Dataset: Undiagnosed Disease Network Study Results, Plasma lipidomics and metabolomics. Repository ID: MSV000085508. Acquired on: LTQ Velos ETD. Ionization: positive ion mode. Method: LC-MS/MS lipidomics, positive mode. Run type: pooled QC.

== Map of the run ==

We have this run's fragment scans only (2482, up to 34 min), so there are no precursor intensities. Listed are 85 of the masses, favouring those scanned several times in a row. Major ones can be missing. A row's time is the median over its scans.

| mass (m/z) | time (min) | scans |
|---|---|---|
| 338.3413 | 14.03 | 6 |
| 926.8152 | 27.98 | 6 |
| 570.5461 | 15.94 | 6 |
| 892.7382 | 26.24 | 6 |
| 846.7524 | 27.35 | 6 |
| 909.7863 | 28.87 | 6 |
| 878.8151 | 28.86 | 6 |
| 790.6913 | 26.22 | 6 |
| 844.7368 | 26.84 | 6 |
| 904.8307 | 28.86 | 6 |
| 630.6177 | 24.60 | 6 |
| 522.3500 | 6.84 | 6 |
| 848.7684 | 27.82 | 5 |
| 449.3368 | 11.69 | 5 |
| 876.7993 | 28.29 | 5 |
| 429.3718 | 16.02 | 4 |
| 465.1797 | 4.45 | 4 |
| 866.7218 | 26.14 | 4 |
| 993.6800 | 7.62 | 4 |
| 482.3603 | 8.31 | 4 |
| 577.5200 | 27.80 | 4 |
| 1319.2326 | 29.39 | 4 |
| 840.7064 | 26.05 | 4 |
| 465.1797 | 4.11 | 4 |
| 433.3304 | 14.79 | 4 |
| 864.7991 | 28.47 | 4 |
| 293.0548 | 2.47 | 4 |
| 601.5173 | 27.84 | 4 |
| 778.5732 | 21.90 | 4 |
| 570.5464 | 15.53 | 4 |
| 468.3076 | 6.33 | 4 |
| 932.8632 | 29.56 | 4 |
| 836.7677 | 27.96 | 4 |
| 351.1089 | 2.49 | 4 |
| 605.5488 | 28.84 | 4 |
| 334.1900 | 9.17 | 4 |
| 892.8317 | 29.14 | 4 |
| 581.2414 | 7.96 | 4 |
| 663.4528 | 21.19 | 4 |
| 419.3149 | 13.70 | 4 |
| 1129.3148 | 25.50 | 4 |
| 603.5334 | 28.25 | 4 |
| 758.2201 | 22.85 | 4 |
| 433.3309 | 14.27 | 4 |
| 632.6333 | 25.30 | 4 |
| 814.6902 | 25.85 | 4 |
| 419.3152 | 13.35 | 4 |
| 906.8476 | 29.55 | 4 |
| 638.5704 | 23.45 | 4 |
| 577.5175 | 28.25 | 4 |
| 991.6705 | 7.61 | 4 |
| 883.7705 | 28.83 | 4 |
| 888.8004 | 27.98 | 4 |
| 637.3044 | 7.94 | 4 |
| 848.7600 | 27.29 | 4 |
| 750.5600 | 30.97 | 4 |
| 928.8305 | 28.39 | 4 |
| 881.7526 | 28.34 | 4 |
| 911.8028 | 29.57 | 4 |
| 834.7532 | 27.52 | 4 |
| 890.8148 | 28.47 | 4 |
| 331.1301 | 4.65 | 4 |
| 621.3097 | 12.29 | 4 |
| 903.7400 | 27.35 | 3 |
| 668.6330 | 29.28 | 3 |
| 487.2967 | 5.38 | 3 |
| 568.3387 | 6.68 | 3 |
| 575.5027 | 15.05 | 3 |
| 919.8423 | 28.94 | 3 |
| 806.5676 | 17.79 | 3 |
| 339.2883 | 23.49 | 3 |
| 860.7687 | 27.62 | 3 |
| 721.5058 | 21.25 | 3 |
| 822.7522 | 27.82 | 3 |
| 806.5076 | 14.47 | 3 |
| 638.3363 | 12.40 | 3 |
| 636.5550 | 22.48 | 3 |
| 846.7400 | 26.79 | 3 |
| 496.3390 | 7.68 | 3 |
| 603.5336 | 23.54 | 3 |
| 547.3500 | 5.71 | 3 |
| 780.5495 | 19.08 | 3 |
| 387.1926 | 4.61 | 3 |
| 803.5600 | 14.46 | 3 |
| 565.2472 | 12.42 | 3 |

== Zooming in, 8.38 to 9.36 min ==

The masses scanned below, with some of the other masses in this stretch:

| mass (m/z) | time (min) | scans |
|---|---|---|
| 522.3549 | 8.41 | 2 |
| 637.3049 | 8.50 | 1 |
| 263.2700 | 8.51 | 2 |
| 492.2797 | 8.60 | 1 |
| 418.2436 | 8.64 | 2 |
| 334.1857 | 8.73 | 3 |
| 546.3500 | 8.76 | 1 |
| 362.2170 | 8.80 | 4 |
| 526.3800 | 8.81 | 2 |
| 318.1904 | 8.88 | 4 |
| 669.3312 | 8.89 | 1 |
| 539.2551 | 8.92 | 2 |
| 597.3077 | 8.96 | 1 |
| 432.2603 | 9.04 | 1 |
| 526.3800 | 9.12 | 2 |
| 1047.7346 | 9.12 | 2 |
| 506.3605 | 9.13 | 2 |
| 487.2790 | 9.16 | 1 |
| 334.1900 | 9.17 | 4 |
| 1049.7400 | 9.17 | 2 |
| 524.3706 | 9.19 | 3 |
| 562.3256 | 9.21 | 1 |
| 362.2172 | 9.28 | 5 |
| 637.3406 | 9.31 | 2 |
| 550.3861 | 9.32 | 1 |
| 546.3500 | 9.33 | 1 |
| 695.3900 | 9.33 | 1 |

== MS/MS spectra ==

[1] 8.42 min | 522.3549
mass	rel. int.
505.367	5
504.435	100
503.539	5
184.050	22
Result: Composition C26H53NO7P+; not identified further. This scan alone may not settle the call. Much of the strong signal is not assigned to this ion.

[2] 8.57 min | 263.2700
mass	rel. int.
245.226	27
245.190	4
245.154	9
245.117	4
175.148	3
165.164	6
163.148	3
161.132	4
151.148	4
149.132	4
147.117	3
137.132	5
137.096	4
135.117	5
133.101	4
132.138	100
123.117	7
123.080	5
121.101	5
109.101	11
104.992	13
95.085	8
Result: Ion formula probably C14H35N2O2+.
Assigned peaks:
  95.085: C7H11+
  109.101: C8H13+
  121.101: C9H13+
  123.117: C9H15+
  132.138: C7H18NO+
  135.117: C10H15+
  137.132: C10H17+

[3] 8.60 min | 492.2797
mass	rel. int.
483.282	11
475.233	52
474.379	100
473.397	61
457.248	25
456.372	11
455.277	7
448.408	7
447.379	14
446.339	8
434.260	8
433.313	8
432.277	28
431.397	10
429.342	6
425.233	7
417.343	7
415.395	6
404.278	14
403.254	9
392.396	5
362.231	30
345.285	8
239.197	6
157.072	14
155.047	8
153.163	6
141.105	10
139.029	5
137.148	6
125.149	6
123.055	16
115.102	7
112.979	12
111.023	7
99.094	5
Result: Composition C23H42NO10+; not identified further. This scan alone may not settle the call.

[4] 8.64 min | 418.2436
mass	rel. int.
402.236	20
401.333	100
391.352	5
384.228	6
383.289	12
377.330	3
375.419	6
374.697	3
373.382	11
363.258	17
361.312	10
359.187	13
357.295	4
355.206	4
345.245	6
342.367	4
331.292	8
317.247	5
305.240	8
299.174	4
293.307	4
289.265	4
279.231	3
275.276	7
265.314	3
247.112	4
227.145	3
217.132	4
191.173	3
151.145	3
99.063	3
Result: Ion formula probably C20H36NO8+. This scan alone may not settle the call. Much of the strong signal is not assigned to this ion.

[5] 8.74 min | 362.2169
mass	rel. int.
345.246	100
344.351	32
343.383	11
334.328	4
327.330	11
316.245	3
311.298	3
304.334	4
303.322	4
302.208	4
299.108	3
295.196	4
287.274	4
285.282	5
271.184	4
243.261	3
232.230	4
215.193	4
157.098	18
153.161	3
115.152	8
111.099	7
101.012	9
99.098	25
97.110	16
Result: Composition C17H32NO7+; not identified further. This scan alone may not settle the call.

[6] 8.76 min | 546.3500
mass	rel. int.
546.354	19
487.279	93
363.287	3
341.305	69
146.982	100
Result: Probably LPC 18:0, C26H54NO7P, as [M+Na]+.
Assigned peaks:
  146.982: C2H5NaO4P+
  341.305: C21H41O3+
  487.279: C23H45NaO7P+ (C3H9N lost)
  546.354: C26H54NNaO7P+ precursor

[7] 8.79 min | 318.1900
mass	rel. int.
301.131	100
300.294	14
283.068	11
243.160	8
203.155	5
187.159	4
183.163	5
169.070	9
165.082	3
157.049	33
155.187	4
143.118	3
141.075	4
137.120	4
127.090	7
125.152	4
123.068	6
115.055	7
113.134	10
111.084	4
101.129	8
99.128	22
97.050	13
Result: Composition C15H28NO6+; not identified further. This scan alone may not settle the call. Much of the strong signal is not assigned to this ion.

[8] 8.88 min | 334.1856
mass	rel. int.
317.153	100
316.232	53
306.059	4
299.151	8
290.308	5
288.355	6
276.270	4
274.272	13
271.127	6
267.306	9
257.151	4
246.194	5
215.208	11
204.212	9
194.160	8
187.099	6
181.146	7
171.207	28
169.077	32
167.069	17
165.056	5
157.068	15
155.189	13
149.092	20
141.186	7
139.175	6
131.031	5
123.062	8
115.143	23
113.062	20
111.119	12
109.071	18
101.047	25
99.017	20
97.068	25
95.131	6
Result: Composition C15H28NO7+; not identified further. This scan alone may not settle the call. Much of the strong signal is not assigned to this ion.

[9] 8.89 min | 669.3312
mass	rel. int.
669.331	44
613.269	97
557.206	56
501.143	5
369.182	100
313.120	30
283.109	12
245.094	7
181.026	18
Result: Ranked ion formulas (unconfirmed): C34H55O9P2+ 0.15. Mass differences fit C4H8 to 613.269.

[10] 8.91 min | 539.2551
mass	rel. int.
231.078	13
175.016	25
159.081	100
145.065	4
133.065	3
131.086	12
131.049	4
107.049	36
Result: Ranked ion formulas (unconfirmed): C31H40O6P+ 0.55. Top candidate: [M+H]+ of C31H39O6P. Assuming C31H40O6P+: assigned ions: 231.078 C10H16O4P+, 175.016 C6H8O4P+, 159.081 C11H11O+, 131.086 C10H11+, 107.049 C7H7O+.

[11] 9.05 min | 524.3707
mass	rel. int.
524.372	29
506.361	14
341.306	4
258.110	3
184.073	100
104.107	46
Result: Lipid: LPC 18:0 (C26H54NO7P, [M+H]+).
Assigned peaks:
  104.107: C5H14NO+
  184.073: C5H15NO4P+
  506.361: C26H53NO6P+ (H2O lost)
  524.372: C26H55NO7P+ precursor

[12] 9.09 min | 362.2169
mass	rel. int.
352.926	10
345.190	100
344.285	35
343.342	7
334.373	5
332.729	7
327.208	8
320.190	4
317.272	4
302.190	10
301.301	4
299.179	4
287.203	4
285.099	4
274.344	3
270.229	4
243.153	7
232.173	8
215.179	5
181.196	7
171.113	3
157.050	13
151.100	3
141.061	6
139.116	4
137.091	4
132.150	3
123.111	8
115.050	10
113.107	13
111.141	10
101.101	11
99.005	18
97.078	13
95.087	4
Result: Ion C17H32NO7+, likely [M+NH4]+ of C17H28O7; structure open. This scan alone may not settle the call.
Assigned peaks:
  157.050: C7H9O4+
  215.179: C16H23+
  345.190: C17H29O7+ (NH3 lost)

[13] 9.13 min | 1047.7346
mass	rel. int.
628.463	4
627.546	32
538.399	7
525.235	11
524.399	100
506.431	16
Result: Appears at about the same time as scan 11, and together they fit one molecule, C26H54NO7P, as [M+H]+ there and [2M+H]+ here. So this ion is probably C52H109N2O14P2+.

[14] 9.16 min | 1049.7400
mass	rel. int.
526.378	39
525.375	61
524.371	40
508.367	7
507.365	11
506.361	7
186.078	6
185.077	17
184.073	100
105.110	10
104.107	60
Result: Composition C52H109N2O14P2+; not identified further. The selected precursor is its M+2 isotope peak.

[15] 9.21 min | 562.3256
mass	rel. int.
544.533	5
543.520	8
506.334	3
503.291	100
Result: Comes out with scan 11, and the two masses fit one molecule, C26H54NO7P, as [M+H]+ there and [M+K]+ here. So this ion is probably C26H54KNO7P+.

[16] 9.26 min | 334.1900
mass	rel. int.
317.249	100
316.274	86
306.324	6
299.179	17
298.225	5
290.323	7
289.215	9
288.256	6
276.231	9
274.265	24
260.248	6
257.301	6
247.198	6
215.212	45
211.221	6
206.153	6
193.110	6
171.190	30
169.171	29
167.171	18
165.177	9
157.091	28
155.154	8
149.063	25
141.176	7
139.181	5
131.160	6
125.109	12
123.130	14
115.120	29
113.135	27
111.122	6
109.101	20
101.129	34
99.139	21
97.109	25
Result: By mass alone: 155.154 C9H19N2+, 109.101 C8H13+.

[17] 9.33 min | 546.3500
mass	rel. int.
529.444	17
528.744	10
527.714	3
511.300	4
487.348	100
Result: Ion formula probably C26H54NNaO7P+. This scan alone may not settle the call.

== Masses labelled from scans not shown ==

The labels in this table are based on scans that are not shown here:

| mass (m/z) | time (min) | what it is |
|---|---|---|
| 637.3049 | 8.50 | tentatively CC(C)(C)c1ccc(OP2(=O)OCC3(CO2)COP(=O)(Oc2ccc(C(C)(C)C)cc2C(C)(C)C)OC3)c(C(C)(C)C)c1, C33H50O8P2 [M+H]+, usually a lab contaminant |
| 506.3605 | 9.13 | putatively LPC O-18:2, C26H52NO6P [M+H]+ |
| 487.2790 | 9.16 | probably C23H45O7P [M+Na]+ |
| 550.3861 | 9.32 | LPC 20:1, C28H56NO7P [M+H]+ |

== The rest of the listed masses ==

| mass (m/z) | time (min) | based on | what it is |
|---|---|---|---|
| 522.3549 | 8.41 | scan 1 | probably C26H53NO7P+ (the spectrum may be mixed) |
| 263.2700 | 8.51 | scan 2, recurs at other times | tentatively C14H35N2O2+ (perhaps background, or a peak's tail) |
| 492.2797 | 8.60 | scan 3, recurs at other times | probably C23H42NO10+ (perhaps background, or a peak's tail) |
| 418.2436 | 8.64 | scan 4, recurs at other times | tentatively C20H36NO8+ (the spectrum may be mixed) (perhaps background, or a peak's tail) |
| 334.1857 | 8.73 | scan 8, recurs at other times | probably C15H28NO7+ (the spectrum may be mixed) (perhaps background, or a peak's tail) |
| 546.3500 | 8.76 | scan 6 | likely LPC 18:0, C26H54NO7P [M+Na]+ |
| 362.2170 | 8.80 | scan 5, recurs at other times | probably C17H32NO7+ (perhaps background, or a peak's tail) |
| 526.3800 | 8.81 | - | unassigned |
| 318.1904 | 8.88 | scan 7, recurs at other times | probably C15H28NO6+ (the spectrum may be mixed) (perhaps background, or a peak's tail) |
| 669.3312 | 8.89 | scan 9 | unassigned |
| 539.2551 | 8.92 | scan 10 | unassigned |
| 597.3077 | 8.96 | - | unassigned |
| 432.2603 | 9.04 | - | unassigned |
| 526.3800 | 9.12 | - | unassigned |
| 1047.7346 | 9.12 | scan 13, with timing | probably [2M+H]+ of the molecule that gives 524.3706 (LPC 18:0) |
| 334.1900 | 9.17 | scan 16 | unassigned |
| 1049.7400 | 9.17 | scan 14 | perhaps an isotope peak of C52H109N2O14P2+ |
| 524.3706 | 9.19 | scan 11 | LPC 18:0, C26H54NO7P [M+H]+ |
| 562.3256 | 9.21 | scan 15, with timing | probably [M+K]+ of the molecule that gives 524.3706 (LPC 18:0) |
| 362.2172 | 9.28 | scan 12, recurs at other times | probably C17H28O7 [M+NH4]+ (perhaps background, or a peak's tail) |
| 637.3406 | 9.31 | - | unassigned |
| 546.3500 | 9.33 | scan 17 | tentatively C26H54NNaO7P+ |
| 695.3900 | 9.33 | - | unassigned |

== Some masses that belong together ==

- At 9.19 min, 3 masses probably come from one molecule, LPC 18:0 (C26H54NO7P): 524.3706 [M+H]+, 562.3256 [M+K]+ and 1047.7346 [2M+H]+.